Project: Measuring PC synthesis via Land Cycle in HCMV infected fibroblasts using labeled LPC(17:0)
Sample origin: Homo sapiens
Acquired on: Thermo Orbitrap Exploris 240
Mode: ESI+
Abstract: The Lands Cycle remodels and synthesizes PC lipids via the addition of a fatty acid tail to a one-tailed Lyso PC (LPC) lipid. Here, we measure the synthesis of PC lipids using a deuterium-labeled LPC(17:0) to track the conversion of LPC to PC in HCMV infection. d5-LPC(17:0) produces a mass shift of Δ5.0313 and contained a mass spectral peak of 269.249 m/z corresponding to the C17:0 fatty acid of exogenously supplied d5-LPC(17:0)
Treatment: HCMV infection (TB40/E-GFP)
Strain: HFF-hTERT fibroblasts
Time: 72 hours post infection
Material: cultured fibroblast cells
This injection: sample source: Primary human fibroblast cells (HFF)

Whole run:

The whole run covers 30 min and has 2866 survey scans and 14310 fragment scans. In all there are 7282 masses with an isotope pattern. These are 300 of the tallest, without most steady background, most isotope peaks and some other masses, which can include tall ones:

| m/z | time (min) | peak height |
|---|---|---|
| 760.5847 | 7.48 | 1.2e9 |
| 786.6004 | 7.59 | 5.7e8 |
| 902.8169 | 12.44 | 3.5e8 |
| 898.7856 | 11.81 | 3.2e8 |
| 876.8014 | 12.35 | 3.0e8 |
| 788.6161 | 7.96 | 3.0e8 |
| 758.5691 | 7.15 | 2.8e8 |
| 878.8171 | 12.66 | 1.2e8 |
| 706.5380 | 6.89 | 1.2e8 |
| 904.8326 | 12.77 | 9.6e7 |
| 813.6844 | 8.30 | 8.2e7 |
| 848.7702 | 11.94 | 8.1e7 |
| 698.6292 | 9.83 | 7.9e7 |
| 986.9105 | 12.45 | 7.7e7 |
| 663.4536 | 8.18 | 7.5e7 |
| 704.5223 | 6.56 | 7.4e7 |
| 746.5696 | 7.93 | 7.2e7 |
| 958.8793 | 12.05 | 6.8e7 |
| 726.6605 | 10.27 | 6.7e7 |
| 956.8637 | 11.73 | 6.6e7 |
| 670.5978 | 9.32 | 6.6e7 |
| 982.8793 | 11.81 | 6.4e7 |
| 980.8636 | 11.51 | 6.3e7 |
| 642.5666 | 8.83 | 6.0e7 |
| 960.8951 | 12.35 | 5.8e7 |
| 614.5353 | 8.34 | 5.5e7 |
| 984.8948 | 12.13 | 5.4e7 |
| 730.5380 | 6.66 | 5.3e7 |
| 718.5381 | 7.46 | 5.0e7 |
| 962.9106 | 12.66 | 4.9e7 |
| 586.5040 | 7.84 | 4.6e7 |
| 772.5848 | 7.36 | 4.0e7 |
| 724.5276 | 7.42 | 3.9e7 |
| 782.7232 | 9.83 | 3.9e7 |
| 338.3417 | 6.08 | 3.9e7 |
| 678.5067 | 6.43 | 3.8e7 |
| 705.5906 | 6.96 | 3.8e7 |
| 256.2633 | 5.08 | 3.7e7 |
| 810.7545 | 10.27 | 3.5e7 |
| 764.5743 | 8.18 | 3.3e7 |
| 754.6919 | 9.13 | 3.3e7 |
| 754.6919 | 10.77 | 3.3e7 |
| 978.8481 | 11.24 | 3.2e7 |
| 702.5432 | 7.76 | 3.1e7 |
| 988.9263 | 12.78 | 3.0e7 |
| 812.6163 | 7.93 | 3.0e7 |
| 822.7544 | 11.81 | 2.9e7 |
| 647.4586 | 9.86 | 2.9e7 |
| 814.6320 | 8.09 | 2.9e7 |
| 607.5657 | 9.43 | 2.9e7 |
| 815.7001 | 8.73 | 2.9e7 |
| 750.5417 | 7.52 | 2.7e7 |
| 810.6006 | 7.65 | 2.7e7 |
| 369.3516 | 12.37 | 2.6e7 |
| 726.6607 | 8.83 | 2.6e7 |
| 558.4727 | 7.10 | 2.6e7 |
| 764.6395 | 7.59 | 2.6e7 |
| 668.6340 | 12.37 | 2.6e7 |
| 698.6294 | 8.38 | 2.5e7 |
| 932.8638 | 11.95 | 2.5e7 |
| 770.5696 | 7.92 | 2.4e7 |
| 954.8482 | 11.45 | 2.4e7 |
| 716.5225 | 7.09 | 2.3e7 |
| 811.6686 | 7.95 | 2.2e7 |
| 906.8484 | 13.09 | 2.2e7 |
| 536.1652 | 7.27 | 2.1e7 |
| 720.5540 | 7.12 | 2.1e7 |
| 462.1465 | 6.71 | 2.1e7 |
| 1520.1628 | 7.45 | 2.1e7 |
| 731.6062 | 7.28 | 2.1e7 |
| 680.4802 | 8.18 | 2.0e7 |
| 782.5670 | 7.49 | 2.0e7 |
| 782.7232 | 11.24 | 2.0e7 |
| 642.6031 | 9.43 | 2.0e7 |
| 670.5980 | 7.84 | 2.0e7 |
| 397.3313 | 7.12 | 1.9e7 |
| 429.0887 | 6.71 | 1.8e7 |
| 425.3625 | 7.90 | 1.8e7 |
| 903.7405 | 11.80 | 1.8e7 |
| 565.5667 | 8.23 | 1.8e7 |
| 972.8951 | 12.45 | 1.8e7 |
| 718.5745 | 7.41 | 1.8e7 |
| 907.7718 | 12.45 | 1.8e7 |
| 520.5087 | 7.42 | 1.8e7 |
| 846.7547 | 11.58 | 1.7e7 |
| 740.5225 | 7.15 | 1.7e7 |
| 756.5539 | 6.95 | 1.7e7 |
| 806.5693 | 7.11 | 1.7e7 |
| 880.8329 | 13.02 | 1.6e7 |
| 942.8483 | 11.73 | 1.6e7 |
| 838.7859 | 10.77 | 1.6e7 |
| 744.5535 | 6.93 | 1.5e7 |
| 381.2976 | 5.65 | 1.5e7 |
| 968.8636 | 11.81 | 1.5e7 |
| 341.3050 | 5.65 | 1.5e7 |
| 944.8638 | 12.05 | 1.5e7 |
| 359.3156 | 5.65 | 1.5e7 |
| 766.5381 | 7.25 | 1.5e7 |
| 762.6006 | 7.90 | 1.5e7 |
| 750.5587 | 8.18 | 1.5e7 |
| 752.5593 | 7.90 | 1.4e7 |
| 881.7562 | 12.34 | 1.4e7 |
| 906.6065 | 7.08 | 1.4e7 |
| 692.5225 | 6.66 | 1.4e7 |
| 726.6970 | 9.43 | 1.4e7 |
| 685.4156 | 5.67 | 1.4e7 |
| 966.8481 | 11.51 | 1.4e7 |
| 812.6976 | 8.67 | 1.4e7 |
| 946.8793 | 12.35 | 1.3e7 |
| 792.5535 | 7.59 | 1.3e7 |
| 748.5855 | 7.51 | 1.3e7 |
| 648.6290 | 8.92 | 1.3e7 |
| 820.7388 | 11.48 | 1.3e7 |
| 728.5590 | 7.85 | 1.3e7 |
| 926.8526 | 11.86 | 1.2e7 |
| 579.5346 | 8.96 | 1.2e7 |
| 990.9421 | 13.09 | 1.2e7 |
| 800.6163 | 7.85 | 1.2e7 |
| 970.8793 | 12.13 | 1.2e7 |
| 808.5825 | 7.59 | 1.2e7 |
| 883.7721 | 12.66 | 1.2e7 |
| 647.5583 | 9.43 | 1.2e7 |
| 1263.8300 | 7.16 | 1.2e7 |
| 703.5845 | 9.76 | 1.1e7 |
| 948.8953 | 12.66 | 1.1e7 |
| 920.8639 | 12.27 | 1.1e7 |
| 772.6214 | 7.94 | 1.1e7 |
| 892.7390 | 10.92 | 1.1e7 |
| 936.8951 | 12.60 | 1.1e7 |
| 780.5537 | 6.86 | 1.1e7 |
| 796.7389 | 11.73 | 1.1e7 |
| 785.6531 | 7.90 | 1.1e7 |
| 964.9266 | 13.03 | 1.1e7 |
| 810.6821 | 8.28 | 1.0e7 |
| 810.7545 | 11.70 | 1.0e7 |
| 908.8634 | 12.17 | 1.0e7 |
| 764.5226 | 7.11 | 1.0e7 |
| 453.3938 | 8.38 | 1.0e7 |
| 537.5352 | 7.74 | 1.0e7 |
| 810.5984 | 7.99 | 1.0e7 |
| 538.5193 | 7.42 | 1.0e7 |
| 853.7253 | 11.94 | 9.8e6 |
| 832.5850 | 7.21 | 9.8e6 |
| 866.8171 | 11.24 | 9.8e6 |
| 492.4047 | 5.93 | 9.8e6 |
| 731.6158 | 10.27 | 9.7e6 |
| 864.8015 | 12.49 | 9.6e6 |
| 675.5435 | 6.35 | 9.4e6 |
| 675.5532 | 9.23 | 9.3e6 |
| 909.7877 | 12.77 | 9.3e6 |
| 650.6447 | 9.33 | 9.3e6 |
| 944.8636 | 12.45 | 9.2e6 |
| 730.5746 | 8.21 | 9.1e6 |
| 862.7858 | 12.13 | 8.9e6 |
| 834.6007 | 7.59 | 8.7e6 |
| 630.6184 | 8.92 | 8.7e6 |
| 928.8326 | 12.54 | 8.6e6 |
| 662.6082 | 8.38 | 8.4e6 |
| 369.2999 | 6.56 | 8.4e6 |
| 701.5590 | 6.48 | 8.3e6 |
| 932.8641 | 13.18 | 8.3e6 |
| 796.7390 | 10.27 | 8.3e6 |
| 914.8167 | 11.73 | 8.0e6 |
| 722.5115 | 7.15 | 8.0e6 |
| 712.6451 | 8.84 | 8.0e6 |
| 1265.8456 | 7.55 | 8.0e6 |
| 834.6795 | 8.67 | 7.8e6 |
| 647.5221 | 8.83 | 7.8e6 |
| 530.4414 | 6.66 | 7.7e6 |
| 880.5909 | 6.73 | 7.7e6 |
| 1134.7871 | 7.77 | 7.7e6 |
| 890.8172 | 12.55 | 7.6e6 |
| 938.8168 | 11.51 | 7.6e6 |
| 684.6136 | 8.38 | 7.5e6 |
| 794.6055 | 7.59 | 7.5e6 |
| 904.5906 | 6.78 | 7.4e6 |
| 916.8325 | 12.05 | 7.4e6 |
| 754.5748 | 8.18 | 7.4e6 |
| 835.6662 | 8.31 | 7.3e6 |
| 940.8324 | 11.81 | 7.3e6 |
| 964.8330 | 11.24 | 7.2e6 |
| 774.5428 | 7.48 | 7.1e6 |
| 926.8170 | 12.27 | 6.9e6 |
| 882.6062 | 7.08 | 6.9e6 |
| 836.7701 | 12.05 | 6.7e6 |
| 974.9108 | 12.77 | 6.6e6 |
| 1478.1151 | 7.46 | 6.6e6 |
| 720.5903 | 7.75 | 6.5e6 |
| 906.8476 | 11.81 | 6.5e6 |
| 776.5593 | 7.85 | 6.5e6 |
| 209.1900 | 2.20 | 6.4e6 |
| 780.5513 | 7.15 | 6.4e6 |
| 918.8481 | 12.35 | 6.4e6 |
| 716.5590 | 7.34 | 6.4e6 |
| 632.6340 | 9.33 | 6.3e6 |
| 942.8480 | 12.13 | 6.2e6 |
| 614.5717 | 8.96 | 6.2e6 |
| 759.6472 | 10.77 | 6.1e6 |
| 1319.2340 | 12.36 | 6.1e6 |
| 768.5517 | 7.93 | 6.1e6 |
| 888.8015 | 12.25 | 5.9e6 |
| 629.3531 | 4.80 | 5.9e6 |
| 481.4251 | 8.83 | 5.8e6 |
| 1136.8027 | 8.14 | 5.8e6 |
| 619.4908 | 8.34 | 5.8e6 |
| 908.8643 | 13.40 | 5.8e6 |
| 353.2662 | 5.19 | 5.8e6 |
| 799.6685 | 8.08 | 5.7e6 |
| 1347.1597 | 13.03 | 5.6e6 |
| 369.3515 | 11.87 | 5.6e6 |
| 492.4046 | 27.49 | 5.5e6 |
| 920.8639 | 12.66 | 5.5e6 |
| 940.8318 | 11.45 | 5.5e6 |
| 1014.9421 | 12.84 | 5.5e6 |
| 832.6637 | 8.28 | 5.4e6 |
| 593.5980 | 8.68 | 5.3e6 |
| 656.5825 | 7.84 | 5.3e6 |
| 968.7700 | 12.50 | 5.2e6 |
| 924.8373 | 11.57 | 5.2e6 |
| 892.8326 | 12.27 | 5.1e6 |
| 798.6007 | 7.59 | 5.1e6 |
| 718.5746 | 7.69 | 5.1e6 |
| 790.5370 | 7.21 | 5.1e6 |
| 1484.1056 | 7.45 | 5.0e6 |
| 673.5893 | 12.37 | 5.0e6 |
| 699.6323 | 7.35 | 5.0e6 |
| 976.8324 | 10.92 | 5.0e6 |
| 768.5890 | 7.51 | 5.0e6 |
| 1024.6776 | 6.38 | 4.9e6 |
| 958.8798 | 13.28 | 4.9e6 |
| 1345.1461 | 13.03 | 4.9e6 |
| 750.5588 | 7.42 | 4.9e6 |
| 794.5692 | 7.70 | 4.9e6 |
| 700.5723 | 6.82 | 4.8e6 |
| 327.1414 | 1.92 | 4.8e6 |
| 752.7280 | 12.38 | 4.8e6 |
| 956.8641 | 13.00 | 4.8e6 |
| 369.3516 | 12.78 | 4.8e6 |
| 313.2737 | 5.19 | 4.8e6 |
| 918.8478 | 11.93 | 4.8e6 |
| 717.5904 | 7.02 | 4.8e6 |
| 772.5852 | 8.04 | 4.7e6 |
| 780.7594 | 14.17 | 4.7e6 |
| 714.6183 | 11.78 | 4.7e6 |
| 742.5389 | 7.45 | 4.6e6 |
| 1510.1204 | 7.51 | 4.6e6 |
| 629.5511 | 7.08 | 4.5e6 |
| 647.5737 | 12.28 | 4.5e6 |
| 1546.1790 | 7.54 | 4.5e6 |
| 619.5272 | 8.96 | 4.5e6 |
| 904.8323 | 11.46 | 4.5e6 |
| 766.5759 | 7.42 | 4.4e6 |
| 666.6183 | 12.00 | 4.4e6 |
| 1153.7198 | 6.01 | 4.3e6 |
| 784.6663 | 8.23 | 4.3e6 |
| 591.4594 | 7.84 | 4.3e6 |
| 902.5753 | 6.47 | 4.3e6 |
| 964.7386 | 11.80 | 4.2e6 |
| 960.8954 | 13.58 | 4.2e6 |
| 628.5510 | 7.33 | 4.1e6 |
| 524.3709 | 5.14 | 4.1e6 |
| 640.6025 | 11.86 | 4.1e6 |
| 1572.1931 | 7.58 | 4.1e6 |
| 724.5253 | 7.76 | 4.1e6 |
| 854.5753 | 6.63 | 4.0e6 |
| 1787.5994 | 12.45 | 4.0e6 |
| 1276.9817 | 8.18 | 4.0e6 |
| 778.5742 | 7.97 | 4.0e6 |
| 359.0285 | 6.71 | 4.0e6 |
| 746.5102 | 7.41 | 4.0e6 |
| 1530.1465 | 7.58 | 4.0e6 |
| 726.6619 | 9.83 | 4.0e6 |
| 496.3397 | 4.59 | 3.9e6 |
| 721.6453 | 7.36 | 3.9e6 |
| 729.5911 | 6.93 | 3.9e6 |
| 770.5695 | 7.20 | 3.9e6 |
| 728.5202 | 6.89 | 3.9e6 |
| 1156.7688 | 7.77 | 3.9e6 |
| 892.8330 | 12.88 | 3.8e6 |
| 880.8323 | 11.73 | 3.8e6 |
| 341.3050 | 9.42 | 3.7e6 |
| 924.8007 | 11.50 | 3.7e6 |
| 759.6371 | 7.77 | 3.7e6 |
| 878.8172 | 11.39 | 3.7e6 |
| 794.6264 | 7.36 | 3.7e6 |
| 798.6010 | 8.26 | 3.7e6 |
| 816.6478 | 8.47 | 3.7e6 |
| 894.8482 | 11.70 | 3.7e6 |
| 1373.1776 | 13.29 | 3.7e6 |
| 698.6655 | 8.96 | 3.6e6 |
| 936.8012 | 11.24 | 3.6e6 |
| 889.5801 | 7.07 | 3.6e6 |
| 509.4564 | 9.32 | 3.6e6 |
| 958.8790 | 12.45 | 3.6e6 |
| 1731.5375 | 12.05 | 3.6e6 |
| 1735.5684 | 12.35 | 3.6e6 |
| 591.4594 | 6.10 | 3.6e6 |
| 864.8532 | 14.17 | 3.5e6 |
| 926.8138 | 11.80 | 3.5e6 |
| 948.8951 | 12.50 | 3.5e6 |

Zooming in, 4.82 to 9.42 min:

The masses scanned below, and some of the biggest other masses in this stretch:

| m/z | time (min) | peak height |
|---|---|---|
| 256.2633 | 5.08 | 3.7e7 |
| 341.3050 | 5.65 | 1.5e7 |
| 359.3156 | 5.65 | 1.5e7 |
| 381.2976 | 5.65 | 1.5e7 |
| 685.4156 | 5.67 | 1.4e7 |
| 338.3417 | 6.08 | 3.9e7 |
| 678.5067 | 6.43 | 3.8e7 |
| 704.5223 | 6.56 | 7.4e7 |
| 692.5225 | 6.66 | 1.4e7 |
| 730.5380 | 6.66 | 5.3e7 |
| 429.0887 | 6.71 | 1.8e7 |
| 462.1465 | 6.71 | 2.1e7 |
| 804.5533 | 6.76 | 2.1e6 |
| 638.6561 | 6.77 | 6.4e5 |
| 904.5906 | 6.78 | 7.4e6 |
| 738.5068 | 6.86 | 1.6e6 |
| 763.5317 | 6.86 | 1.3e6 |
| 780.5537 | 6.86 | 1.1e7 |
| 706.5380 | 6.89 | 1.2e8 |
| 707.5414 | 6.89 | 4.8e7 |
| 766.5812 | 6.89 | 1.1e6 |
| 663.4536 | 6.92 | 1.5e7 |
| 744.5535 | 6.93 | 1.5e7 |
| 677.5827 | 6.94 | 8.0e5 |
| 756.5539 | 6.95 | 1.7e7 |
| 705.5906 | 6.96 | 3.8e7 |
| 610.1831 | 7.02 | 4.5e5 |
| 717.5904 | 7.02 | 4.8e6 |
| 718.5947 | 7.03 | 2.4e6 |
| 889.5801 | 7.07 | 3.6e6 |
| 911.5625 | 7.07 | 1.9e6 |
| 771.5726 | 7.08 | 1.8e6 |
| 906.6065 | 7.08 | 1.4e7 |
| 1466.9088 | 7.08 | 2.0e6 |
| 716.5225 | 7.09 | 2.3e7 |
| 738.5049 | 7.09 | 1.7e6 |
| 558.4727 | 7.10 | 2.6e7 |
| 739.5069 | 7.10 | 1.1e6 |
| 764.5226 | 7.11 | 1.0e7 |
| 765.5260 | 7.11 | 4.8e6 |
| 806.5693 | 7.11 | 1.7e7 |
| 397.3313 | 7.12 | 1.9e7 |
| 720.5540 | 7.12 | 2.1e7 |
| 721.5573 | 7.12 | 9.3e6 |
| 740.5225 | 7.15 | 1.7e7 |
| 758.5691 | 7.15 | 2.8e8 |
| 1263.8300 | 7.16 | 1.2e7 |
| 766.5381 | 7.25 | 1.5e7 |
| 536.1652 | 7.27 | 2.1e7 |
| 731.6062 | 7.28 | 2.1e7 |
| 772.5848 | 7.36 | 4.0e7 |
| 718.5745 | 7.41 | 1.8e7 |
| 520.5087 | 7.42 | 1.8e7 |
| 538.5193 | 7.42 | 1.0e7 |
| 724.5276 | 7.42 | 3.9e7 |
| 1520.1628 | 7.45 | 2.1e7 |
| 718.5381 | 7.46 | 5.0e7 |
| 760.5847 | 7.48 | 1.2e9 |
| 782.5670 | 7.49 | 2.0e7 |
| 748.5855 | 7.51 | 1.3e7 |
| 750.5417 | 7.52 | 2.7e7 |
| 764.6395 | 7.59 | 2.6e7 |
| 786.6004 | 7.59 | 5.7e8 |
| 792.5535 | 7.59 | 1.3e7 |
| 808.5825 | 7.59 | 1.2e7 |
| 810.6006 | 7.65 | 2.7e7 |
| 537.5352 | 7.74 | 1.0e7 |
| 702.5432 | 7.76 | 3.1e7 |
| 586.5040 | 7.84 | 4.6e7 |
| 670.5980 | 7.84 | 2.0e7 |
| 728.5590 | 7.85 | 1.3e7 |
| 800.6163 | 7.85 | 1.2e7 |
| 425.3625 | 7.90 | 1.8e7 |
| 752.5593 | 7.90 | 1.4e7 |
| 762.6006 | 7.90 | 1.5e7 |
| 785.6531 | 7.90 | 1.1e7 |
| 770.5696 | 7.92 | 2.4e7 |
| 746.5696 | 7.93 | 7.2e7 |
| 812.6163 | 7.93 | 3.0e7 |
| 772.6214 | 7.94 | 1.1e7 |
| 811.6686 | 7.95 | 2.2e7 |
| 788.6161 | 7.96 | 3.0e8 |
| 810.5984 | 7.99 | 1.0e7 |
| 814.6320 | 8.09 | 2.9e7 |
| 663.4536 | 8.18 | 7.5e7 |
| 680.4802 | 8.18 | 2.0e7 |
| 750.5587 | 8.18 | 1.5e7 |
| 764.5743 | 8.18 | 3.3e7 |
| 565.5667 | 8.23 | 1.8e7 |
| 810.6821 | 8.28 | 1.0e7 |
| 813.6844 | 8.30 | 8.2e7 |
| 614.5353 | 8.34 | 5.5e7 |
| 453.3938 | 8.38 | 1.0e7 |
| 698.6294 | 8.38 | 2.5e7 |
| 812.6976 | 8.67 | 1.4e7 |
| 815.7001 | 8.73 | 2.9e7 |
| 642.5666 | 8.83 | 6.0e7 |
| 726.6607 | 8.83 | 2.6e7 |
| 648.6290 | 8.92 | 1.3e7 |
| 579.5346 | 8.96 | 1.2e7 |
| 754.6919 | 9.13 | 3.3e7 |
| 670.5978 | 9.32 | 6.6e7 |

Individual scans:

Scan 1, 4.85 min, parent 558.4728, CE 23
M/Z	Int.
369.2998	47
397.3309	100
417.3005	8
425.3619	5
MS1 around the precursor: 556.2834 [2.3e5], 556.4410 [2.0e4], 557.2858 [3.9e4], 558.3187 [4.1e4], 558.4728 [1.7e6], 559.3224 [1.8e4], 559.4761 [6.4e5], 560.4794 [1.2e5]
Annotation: Ion C32H64NO6+, likely [M+NH4]+ of C32H60O6; structure open. Estimated probability 1.00. Class: Glycerolipids.
Peak assignments:
  369.2998: C22H41O4+
  397.3309: C24H45O4+
  425.3619: C26H49O4+

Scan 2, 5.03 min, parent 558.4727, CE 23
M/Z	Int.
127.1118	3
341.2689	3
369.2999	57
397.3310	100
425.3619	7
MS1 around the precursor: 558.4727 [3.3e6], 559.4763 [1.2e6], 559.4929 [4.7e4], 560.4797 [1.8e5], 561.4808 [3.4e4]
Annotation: Ion C32H64NO6+, likely [M+NH4]+ of C32H60O6; structure open. Estimated probability 1.00. Class: Glycerolipids.
Peak assignments:
  369.2999: C22H41O4+
  397.3310: C24H45O4+
  425.3619: C26H49O4+

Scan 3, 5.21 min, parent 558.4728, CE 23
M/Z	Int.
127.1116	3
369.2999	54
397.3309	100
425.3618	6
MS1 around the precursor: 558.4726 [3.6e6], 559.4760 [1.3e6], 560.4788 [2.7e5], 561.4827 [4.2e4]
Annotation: Best ion formula, uncertain: C32H64NO6+.
Peak assignments:
  369.2999: C22H41O4+
  397.3309: C24H45O4+
  425.3618: C26H49O4+

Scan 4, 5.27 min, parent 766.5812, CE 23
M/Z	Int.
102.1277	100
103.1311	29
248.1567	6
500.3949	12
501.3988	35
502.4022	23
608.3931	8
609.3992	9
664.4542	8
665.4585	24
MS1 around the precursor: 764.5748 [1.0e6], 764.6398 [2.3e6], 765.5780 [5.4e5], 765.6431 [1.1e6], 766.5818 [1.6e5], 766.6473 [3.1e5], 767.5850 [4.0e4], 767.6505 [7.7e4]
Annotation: Unknown. The spectrum may be mixed.

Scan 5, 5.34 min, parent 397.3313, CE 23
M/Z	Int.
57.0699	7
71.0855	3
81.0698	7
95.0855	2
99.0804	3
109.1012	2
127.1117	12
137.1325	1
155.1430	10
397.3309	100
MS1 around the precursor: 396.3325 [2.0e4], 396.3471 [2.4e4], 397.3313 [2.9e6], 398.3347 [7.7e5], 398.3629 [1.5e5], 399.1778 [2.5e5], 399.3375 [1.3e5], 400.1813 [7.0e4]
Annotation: This mass peaks at the same time as that of scan 1, whose fragments include this mass, so it may be a piece formed before the scan. Going by this scan only: The ion is C24H45O4+. Estimated probability 0.99. Class: Fatty Acyls. Possibly formed in the source.
Peak assignments:
  57.0699: C4H9+
  71.0855: C5H11+
  81.0698: C6H9+
  95.0855: C7H11+
  99.0804: C6H11O+
  109.1012: C8H13+
  127.1117: C8H15O+
  137.1325: C10H17+
  155.1430: C10H19O+
  397.3309: C24H45O4+ (precursor)

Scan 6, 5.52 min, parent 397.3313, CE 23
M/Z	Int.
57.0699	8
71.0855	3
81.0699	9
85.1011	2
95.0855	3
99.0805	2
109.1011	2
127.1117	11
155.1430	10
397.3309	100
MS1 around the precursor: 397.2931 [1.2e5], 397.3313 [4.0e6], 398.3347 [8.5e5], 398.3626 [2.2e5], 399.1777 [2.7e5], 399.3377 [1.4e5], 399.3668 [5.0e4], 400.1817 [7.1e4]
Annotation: This mass peaks at the same time as that of scan 1, whose fragments include this mass, so it may be a piece broken off in the ion source. Going by this scan only: The ion is C24H45O4+. Estimated probability 0.99. Class: Fatty Acyls. Possibly formed in the source.
Peak assignments:
  57.0699: C4H9+
  71.0855: C5H11+
  81.0699: C6H9+
  85.1011: C6H13+
  95.0855: C7H11+
  99.0805: C6H11O+
  109.1011: C8H13+
  127.1117: C8H15O+
  155.1430: C10H19O+
  397.3309: C24H45O4+ (precursor)

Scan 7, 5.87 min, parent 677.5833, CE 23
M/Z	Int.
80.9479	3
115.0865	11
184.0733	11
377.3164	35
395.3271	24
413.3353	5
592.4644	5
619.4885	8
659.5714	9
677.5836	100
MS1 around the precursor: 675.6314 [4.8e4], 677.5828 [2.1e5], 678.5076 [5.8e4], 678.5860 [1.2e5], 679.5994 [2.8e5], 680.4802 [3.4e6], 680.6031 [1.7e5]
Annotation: Formula only (level 4): C41H76N2O5, [M+H]+.
Peak assignments:
  115.0865: C5H11N2O+
  377.3164: C23H41N2O2+
  395.3271: C23H43N2O3+
  659.5714: C41H75N2O4+
  677.5836: C41H77N2O5+ (precursor)

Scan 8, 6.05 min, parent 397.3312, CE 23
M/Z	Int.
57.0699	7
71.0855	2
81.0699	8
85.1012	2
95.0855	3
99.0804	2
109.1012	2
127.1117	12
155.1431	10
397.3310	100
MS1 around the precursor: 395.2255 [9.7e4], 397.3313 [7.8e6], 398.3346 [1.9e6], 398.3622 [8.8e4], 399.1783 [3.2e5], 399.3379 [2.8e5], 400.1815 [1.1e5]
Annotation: This mass peaks at the same time as that of scan 1, whose fragments include this mass, so it may be a piece formed before the scan. From this scan alone: The ion is C24H45O4+. Estimated probability 0.99. Class: Fatty Acyls. Possibly formed in the source.
Peak assignments:
  57.0699: C4H9+
  71.0855: C5H11+
  81.0699: C6H9+
  85.1012: C6H13+
  95.0855: C7H11+
  99.0804: C6H11O+
  109.1012: C8H13+
  127.1117: C8H15O+
  155.1431: C10H19O+
  397.3310: C24H45O4+ (precursor)

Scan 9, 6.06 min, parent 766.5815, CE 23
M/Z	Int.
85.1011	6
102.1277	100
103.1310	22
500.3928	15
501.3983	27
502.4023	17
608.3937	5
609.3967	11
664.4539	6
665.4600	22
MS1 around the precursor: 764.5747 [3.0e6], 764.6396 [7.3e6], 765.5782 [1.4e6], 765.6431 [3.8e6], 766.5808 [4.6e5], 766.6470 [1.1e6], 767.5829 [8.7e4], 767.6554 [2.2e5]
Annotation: Unknown. The spectrum may be mixed.

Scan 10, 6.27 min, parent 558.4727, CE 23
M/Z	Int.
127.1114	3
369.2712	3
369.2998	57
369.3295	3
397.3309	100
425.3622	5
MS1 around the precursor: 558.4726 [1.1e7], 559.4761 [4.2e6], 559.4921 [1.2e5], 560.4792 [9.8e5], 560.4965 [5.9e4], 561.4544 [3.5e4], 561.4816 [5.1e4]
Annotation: Best ion formula, uncertain: C32H64NO6+.
Peak assignments:
  369.2998: C22H41O4+
  397.3309: C24H45O4+
  425.3622: C26H49O4+

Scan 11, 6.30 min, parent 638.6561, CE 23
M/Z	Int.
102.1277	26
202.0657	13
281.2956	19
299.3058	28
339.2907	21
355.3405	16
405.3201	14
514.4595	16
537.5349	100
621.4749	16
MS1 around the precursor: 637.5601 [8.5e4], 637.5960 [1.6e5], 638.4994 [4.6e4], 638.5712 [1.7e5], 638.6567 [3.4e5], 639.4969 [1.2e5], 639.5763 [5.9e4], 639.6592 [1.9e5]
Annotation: No annotation.

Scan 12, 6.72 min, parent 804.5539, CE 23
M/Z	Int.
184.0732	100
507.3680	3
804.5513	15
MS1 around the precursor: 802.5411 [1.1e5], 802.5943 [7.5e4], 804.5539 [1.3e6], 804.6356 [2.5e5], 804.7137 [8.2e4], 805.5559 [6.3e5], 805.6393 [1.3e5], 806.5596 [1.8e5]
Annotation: phosphatidylcholine; PC 38:7; C46H78NO8P; [M+H]+.
Peak assignments:
  184.0732: C5H15NO4P+
  804.5513: C46H79NO8P+ (precursor)

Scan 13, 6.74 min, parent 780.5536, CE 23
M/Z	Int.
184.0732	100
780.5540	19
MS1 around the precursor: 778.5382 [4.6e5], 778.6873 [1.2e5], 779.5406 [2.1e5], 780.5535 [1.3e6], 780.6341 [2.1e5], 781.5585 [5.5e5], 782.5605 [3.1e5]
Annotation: Ion C44H79NO8P+, likely [M+H]+ of C44H78NO8P; structure open. Estimated probability 0.90. Class: Glycerophospholipids.
Peak assignments:
  184.0732: C5H15NO4P+
  780.5540: C44H79NO8P+ (precursor)

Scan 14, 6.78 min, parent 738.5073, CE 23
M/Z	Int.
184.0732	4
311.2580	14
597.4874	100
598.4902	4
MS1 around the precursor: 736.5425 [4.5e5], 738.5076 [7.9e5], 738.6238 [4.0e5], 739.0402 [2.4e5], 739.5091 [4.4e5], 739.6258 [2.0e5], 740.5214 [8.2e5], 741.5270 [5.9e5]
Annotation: Fragments are those of a phosphatidylethanolamine. Mass fits PE 36:5, C41H72NO8P, as [M+H]+.
Peak assignments:
  311.2580: C19H35O3+
  597.4874: C39H65O4+

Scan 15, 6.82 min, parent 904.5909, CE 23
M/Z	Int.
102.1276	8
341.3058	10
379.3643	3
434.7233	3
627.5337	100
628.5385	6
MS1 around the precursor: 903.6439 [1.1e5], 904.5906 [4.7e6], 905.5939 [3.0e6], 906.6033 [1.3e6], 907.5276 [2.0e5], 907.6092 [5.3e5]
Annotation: phosphatidylinositol; PI 38:4; C47H83O13P; [M+NH4]+. Only the total of carbons and double bonds is known.
Peak assignments:
  102.1276: C6H16N+
  341.3058: C21H41O3+
  627.5337: C41H71O4+

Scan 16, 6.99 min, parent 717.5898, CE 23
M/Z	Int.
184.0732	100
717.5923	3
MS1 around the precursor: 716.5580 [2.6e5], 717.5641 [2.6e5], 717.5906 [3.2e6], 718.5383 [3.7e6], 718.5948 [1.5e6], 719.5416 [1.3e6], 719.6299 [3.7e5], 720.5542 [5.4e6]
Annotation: Ion C40H82N2O6P+, likely [M+H]+ of C40H81N2O6P; structure open. Estimated probability 0.99. Class: Sphingolipids.
Peak assignments:
  184.0732: C5H15NO4P+
  717.5923: C40H82N2O6P+ (precursor)

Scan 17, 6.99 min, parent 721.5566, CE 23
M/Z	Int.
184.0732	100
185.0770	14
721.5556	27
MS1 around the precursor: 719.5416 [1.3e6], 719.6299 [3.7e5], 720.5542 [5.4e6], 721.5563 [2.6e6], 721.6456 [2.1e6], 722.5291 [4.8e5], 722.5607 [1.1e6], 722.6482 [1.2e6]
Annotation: Lipid PC 31:0 (C39H78NO8P, [M+H]+); chains and positions are not fixed. The selected precursor is its M+1 isotope peak. Estimated probability 0.92.

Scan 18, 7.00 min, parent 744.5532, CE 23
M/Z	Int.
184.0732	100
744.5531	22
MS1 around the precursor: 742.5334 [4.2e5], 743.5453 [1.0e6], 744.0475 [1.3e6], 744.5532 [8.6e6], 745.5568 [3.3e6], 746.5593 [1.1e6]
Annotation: Ion C41H79NO8P+, likely [M+H]+ of C41H78NO8P; structure open. Estimated probability 0.78. Class: Glycerophospholipids. This scan alone may not settle the call.
Peak assignments:
  184.0732: C5H15NO4P+
  744.5531: C41H79NO8P+ (precursor)

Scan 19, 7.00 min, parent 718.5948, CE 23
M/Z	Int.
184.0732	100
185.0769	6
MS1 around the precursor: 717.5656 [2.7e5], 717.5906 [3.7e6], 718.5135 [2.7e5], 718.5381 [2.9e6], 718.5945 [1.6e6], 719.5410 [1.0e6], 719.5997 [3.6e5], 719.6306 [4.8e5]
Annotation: Lipid SM 35:1;O2 (C40H81N2O6P, [M+H]+); chains and positions are not fixed. The selected precursor is its M+1 isotope peak. Estimated probability 0.92. The spectrum may be mixed.

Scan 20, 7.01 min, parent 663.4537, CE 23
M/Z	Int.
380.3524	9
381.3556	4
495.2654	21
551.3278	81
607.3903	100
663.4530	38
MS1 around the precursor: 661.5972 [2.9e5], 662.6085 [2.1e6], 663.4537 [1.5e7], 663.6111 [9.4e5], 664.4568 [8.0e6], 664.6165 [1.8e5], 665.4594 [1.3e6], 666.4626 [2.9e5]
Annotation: [M+H]+ of C42H63O4P, probably Tris(2,4-di-tert-butylphenyl)phosphate, CC(C)(C)c1ccc(OP(=O)(Oc2ccc(C(C)(C)C)cc2C(C)(C)C)Oc2ccc(C(C)(C)C)cc2C(C)(C)C)c(C(C)(C)C)c1. Estimated probability 0.78. Class: Organic phosphoric acids and derivatives.
Ranked candidates for C42H63O4P [M+H]+:
  Tris(2,4-di-tert-butylphenyl)phosphate, CC(C)(C)c1ccc(OP(=O)(Oc2ccc(C(C)(C)C)cc2C(C)(C)C)Oc2ccc(C(C)(C)C)cc2C(C)(C)C)c(C(C)(C)C)c1: 0.78
  not listed: 0.22
Peak assignments:
  495.2654: C30H40O4P+
  551.3278: C34H48O4P+
  607.3903: C38H56O4P+
  663.4530: C42H64O4P+ (precursor)

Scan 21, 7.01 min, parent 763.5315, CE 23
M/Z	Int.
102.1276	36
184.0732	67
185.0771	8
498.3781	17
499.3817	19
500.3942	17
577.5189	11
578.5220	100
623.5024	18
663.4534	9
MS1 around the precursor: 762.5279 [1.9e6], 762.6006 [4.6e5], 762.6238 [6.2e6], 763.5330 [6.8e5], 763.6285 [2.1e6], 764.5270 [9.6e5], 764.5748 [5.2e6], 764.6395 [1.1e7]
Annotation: The ion is C40H77NO10P+. Estimated probability 0.94. Class: Glycerophospholipids. The selected precursor is its M+1 isotope peak. The spectrum may be mixed.

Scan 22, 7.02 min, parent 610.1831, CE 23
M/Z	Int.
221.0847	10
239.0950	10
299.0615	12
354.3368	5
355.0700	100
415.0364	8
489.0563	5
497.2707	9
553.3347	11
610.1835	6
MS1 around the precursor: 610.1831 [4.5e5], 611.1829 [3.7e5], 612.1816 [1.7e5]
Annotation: Likely siloxane background ion. Estimated probability 0.95.

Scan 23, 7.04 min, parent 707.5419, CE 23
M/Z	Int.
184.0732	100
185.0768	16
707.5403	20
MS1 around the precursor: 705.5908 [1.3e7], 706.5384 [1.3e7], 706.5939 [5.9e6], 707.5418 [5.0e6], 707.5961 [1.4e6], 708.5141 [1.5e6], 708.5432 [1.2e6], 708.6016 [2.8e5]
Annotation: Likely the lipid PC 30:0 (C38H76NO8P, [M+H]+). The selected precursor is its M+1 isotope peak. Estimated probability 0.90.

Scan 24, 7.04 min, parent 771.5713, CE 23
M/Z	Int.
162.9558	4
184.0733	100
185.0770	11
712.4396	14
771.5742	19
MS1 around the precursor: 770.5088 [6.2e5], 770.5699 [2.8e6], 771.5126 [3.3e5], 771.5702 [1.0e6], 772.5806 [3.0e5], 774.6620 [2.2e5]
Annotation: Best ion formula, uncertain: C43H81NO8P+.

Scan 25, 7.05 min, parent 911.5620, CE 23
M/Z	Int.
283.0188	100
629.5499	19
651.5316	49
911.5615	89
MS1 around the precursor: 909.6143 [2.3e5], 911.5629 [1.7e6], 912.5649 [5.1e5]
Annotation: Lipid PI 38:3 (C47H85O13P, [M+Na]+); chains and positions are not fixed. Estimated probability 0.96.
Peak assignments:
  283.0188: C6H13NaO9P+
  629.5499: C41H73O4+
  911.5615: C47H85NaO13P+ (precursor)

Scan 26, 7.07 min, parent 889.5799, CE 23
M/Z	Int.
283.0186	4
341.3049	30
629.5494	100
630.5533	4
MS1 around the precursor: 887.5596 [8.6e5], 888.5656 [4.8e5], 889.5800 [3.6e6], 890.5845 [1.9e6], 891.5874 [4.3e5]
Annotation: Appears at about the same time as scan 25, and together they fit one molecule, C47H85O13P, as [M+Na]+ there and [M+H]+ here. Tentatively the lipid PI 38:3 (C47H85O13P, [M+H]+). Estimated probability 0.64.
Peak assignments:
  341.3049: C21H41O3+
  629.5494: C41H73O4+

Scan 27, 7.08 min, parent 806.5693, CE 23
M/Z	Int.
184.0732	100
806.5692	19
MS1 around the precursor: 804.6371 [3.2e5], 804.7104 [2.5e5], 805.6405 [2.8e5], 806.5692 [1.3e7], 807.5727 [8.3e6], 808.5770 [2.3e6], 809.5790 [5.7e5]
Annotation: Lipid PC 38:6 (C46H80NO8P, [M+H]+); chains and positions are not fixed. This scan alone may not settle the call. Estimated probability 0.90.
Peak assignments:
  184.0732: C5H15NO4P+
  806.5692: C46H81NO8P+ (precursor)

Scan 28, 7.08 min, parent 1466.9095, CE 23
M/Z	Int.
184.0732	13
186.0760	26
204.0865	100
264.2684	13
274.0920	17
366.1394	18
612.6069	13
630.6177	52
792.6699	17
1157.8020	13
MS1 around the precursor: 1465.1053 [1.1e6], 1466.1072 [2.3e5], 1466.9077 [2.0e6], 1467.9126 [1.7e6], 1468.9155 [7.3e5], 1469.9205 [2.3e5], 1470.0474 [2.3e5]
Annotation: Ion C73H132N3O26+, likely [M+H]+ of C73H131N3O26; structure open. Estimated probability 0.96. Class: Sphingolipids.
Peak assignments:
  186.0760: C8H12NO4+
  204.0865: C8H14NO5+
  264.2684: C18H34N+
  274.0920: C11H16NO7+
  366.1394: C14H24NO10+
  1157.8020: C62H113N2O17+

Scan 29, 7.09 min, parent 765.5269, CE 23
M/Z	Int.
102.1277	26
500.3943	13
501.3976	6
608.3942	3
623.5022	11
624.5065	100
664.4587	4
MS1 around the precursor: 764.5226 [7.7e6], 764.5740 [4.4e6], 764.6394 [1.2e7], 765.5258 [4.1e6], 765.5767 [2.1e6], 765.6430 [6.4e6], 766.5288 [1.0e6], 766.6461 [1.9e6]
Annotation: The ion is C43H75NO8P+. The selected precursor is its M+1 isotope peak. The spectrum may be mixed.

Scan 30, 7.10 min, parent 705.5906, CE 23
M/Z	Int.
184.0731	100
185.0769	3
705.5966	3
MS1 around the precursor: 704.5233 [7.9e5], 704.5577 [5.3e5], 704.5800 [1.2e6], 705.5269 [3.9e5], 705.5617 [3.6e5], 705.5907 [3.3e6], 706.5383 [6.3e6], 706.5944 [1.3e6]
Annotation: Ion C39H82N2O6P+, likely [M+H]+ of C39H81N2O6P; structure open. Estimated probability 0.88. Class: Sphingolipids.
Peak assignments:
  184.0731: C5H15NO4P+
  705.5966: C39H82N2O6P+ (precursor)

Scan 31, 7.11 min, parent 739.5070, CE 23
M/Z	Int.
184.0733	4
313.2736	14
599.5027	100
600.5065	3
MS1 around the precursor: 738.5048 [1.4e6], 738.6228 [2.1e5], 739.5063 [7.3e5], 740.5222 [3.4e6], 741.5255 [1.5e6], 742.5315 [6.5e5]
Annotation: Tentatively the lipid PE 34:2 (C39H74NO8P, [M+Na]+). The selected precursor is its M+1 isotope peak. Estimated probability 0.69.

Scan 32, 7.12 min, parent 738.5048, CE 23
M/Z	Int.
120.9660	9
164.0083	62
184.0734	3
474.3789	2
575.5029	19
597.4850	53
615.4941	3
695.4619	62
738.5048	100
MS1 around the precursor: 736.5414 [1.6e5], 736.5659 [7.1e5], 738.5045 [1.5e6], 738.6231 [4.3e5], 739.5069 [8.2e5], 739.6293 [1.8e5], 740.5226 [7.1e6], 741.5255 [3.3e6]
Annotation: Ion C39H74NNaO8P+, likely [M+Na]+ of C39H74NO8P; structure open. Estimated probability 0.94. Class: Glycerophospholipids.
Peak assignments:
  164.0083: C2H8NNaO4P+
  575.5029: C37H67O4+
  597.4850: C37H66NaO4+
  615.4941: C37H68NaO5+
  695.4619: C37H69NaO8P+
  738.5048: C39H74NNaO8P+ (precursor)

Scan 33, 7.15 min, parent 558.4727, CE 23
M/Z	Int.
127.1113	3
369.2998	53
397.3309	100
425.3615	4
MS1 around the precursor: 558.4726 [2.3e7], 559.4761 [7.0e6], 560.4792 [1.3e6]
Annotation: Ion C32H64NO6+, likely [M+NH4]+ of C32H60O6; structure open. Estimated probability 1.00. Class: Glycerolipids.
Peak assignments:
  369.2998: C22H41O4+
  397.3309: C24H45O4+
  425.3615: C26H49O4+

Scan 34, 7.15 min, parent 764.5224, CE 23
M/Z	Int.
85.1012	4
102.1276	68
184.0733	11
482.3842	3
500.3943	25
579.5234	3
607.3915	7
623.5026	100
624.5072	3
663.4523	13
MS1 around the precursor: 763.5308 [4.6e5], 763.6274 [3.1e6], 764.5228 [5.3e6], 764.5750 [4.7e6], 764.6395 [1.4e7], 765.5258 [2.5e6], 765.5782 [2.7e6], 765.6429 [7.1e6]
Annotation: The ion is C43H75NO8P+. Estimated probability 0.93. Class: Glycerophospholipids. This scan alone may not settle the call. The spectrum may be mixed.
Peak assignments:
  85.1012: C6H13+
  102.1276: C6H16N+
  184.0733: C5H15NO4P+
  623.5026: C41H67O4+
  663.4523: C42H64O4P+

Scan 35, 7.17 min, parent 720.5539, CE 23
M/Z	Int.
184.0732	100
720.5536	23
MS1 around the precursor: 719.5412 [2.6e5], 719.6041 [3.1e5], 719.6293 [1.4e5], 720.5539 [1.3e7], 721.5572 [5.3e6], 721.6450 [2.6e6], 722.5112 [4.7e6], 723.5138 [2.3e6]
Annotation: Lipid PC 31:0 (C39H78NO8P, [M+H]+); chains and positions are not fixed. This scan alone may not settle the call. Estimated probability 0.92.
Peak assignments:
  184.0732: C5H15NO4P+
  720.5536: C39H79NO8P+ (precursor)

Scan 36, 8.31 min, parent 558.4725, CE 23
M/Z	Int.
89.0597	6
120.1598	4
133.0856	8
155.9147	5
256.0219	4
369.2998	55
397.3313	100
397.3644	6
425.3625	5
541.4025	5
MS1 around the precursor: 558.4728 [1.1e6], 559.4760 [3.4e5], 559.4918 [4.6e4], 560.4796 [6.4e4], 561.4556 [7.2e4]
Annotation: Best ion formula, uncertain: C32H64NO6+.
Peak assignments:
  369.2998: C22H41O4+
  397.3313: C24H45O4+
  425.3625: C26H49O4+

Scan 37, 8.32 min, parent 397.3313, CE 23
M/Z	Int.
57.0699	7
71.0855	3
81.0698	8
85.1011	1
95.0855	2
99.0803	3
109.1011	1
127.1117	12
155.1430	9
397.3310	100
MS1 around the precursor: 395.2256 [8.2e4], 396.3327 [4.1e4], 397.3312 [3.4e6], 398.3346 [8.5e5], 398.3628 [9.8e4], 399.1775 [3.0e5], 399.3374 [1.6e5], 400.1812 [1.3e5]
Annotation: This mass peaks at the same time as that of scan 1, whose fragments include this mass, so it may be a piece formed before the scan. Going by this scan only: The ion is C24H45O4+. Estimated probability 0.99. Class: Fatty Acyls. Possibly formed in the source.
Peak assignments:
  57.0699: C4H9+
  71.0855: C5H11+
  81.0698: C6H9+
  85.1011: C6H13+
  95.0855: C7H11+
  99.0803: C6H11O+
  109.1011: C8H13+
  127.1117: C8H15O+
  155.1430: C10H19O+
  397.3310: C24H45O4+ (precursor)

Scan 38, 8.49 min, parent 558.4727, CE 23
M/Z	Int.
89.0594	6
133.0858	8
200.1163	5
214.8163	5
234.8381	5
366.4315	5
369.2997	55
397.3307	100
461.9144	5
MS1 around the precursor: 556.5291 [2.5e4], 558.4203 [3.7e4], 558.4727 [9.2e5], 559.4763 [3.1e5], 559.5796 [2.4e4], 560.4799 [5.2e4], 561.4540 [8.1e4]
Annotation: Best ion formula, uncertain: C32H64NO6+.
Peak assignments:
  369.2997: C22H41O4+
  397.3307: C24H45O4+

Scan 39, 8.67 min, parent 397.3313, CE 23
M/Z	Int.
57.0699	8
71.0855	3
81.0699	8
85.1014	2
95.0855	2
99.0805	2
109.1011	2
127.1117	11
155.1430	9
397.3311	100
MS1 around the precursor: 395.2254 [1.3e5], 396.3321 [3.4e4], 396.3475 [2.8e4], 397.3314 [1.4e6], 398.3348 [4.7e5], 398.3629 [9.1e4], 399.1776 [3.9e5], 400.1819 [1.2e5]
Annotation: This mass peaks at the same time as that of scan 1, which has this ion among its fragments, so it may be a piece formed before the scan. Without that clue: The ion is C24H45O4+. Estimated probability 0.99. Class: Fatty Acyls. Possibly formed in the source.
Peak assignments:
  57.0699: C4H9+
  71.0855: C5H11+
  81.0699: C6H9+
  85.1014: C6H13+
  95.0855: C7H11+
  99.0805: C6H11O+
  109.1011: C8H13+
  127.1117: C8H15O+
  155.1430: C10H19O+
  397.3311: C24H45O4+ (precursor)

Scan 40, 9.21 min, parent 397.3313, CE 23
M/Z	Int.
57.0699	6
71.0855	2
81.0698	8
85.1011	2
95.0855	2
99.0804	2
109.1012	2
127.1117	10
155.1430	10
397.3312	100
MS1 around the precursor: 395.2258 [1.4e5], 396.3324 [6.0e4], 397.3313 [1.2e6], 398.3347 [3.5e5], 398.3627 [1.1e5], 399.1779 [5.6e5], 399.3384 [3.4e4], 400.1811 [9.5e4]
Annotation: This mass peaks at the same time as that of scan 1, which has this ion among its fragments, so it may be a piece broken off in the ion source. Without that clue: The ion is C24H45O4+. Estimated probability 0.99. Class: Fatty Acyls. Possibly formed in the source.
Peak assignments:
  57.0699: C4H9+
  71.0855: C5H11+
  81.0698: C6H9+
  85.1011: C6H13+
  95.0855: C7H11+
  99.0804: C6H11O+
  109.1012: C8H13+
  127.1117: C8H15O+
  155.1430: C10H19O+
  397.3312: C24H45O4+ (precursor)

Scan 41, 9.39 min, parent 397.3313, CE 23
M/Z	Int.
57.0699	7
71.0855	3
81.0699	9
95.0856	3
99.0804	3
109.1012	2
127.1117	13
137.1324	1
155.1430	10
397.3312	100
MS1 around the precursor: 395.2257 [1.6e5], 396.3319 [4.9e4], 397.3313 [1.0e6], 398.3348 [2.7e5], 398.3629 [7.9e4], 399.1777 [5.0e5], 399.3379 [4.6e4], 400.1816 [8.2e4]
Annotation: This mass peaks at the same time as that of scan 1, whose fragments include this mass, so it may be a piece formed before the scan. Without that clue: The ion is C24H45O4+. Estimated probability 0.99. Class: Fatty Acyls. Possibly formed in the source.
Peak assignments:
  57.0699: C4H9+
  71.0855: C5H11+
  81.0699: C6H9+
  95.0856: C7H11+
  99.0804: C6H11O+
  109.1012: C8H13+
  127.1117: C8H15O+
  137.1324: C10H17+
  155.1430: C10H19O+
  397.3312: C24H45O4+ (precursor)

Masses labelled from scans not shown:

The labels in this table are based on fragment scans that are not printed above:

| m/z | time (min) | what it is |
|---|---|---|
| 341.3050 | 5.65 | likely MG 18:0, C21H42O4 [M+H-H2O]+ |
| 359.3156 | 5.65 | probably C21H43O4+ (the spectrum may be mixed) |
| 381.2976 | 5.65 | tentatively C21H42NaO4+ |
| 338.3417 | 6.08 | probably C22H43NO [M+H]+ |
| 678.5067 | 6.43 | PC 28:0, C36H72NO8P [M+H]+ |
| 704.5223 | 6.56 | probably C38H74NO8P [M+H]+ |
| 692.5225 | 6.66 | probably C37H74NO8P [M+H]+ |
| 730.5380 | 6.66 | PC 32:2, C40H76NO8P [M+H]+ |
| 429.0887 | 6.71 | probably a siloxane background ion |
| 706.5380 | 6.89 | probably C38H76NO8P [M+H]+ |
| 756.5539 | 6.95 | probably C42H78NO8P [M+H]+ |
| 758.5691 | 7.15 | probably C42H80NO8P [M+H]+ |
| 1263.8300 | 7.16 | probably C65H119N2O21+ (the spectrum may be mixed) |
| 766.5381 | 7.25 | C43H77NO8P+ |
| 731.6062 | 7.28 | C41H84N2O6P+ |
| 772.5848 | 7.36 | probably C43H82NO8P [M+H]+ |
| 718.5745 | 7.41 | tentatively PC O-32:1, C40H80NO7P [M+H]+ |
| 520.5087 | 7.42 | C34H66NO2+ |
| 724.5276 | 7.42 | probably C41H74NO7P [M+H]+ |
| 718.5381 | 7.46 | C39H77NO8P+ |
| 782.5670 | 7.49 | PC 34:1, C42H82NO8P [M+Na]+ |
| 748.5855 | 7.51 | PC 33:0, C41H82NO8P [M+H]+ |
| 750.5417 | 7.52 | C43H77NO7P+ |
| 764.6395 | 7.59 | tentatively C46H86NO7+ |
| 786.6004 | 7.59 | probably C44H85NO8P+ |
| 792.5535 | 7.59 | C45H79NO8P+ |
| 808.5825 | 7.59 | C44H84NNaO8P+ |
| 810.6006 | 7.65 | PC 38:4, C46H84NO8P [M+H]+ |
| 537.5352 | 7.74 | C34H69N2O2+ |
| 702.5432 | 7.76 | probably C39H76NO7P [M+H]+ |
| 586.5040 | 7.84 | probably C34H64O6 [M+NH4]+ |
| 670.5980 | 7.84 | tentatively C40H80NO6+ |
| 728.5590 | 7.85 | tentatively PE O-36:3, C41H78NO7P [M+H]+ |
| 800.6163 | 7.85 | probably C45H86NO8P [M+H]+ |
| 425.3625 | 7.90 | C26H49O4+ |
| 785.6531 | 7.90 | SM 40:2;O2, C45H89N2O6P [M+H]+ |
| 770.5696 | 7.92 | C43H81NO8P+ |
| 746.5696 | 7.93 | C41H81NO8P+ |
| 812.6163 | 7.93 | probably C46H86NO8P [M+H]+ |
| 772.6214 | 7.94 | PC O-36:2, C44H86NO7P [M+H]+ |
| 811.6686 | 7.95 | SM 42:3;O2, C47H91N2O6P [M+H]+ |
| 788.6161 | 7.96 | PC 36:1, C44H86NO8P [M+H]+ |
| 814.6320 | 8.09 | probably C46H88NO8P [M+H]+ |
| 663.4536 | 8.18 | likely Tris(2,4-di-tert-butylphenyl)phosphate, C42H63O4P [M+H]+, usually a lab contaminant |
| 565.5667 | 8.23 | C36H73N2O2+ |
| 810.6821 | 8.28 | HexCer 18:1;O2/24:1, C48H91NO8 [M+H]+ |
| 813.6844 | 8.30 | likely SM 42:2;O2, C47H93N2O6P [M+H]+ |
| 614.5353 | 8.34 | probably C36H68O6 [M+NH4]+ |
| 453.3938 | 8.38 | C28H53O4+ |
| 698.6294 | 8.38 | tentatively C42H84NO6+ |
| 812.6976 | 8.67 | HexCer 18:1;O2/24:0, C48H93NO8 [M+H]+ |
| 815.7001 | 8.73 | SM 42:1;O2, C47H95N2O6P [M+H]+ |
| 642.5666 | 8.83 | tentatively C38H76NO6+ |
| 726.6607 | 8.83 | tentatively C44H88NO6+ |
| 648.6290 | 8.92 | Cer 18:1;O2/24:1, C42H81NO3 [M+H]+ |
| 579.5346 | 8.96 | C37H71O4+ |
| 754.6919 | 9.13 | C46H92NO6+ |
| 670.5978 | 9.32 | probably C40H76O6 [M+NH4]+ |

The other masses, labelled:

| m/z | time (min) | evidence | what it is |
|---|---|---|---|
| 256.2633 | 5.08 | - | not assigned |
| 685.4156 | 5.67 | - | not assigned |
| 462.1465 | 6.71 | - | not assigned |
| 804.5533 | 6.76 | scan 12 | PC 38:7, C46H78NO8P [M+H]+ |
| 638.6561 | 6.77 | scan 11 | not assigned |
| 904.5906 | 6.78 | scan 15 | PI 38:4, C47H83O13P [M+NH4]+ |
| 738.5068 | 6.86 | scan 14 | PE 36:5, C41H72NO8P [M+H]+ |
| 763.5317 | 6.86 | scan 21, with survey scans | probably an isotope peak of 762.5283 |
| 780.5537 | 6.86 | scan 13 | probably C44H78NO8P [M+H]+ |
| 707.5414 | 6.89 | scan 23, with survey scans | probably an isotope peak of 706.5380 |
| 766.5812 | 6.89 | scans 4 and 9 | not assigned |
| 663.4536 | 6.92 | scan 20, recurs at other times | likely Tris(2,4-di-tert-butylphenyl)phosphate, C42H63O4P [M+H]+, usually a lab contaminant (perhaps background, or a peak's tail) |
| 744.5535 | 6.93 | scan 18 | probably C41H78NO8P [M+H]+ |
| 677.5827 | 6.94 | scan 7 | probably C41H76N2O5 [M+H]+ |
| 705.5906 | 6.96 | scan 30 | probably C39H81N2O6P [M+H]+ |
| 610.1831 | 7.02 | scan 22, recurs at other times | probably a siloxane background ion (perhaps background, or a peak's tail) |
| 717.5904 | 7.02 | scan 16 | probably C40H81N2O6P [M+H]+ |
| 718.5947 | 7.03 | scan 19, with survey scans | probably an isotope peak of 717.5904 |
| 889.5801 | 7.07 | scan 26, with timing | probably [M+H]+ of the molecule that gives 911.5625 (PI 38:3) |
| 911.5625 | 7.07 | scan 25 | PI 38:3, C47H85O13P [M+Na]+ |
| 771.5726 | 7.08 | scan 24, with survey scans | probably an isotope peak of 770.5695 |
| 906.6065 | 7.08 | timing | probably [M+NH4]+ of the molecule that gives 911.5625 (PI 38:3) |
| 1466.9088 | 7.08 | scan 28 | probably C73H131N3O26 [M+H]+ |
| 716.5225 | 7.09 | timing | probably [M+H]+ of the molecule that gives 738.5049 (C39H74NO8P) |
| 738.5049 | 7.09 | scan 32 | probably C39H74NO8P [M+Na]+ |
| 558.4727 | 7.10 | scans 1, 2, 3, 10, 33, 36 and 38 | probably C32H60O6 [M+NH4]+ |
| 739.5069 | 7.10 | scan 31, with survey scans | probably an isotope peak of 738.5049 |
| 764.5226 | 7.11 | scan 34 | probably C43H75NO8P+ (the spectrum may be mixed) |
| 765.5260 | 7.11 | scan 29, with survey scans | probably an isotope peak of 764.5226 |
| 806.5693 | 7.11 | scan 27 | likely PC 38:6, C46H80NO8P [M+H]+ |
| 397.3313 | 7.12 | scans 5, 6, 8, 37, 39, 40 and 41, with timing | C24H45O4+, probably an in-source fragment of the molecule that gives 558.4727 (C32H60O6) |
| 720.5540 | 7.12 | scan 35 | likely PC 31:0, C39H78NO8P [M+H]+ |
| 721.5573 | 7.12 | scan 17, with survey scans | probably an isotope peak of 720.5540 |
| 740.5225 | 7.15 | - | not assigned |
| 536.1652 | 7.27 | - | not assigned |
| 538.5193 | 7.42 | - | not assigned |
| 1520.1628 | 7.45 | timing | probably [2M+H]+ of the molecule that gives 782.5670 (PC 34:1) |
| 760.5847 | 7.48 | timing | probably [M+H]+ of the molecule that gives 782.5670 (PC 34:1) |
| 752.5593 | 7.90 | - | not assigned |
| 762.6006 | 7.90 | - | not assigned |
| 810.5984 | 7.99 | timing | probably [M+Na]+ of the molecule that gives 788.6161 (PC 36:1) |
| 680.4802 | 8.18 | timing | probably [M+NH4]+ of the molecule that gives 663.4536 (likely Tris(2,4-di-tert-butylphenyl)phosphate), usually a lab contaminant |
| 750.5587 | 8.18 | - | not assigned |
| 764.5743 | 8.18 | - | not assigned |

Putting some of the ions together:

- At 7.07 min, 3 masses probably come from one molecule, PI 38:3 (C47H85O13P): 911.5625 [M+Na]+, 889.5801 [M+H]+ and 906.6065 [M+NH4]+.
- At 7.09 min, 2 masses probably come from one molecule, C39H74NO8P: 738.5049 [M+Na]+ and 716.5225 [M+H]+.
- At 7.10 min, 2 masses probably come from one molecule, C32H60O6: 558.4727 [M+NH4]+ and 397.3313 fragment.
- At 7.49 min, 3 masses probably come from one molecule, PC 34:1 (C42H82NO8P): 782.5670 [M+Na]+, 760.5847 [M+H]+ and 1520.1628 [2M+H]+.
- At 7.96 min, 2 masses probably come from one molecule, PC 36:1 (C44H86NO8P): 788.6161 [M+H]+ and 810.5984 [M+Na]+.
- At 8.18 min, 2 masses probably come from one molecule, likely Tris(2,4-di-tert-butylphenyl)phosphate (C42H63O4P), usually a lab contaminant: 663.4536 [M+H]+ and 680.4802 [M+NH4]+.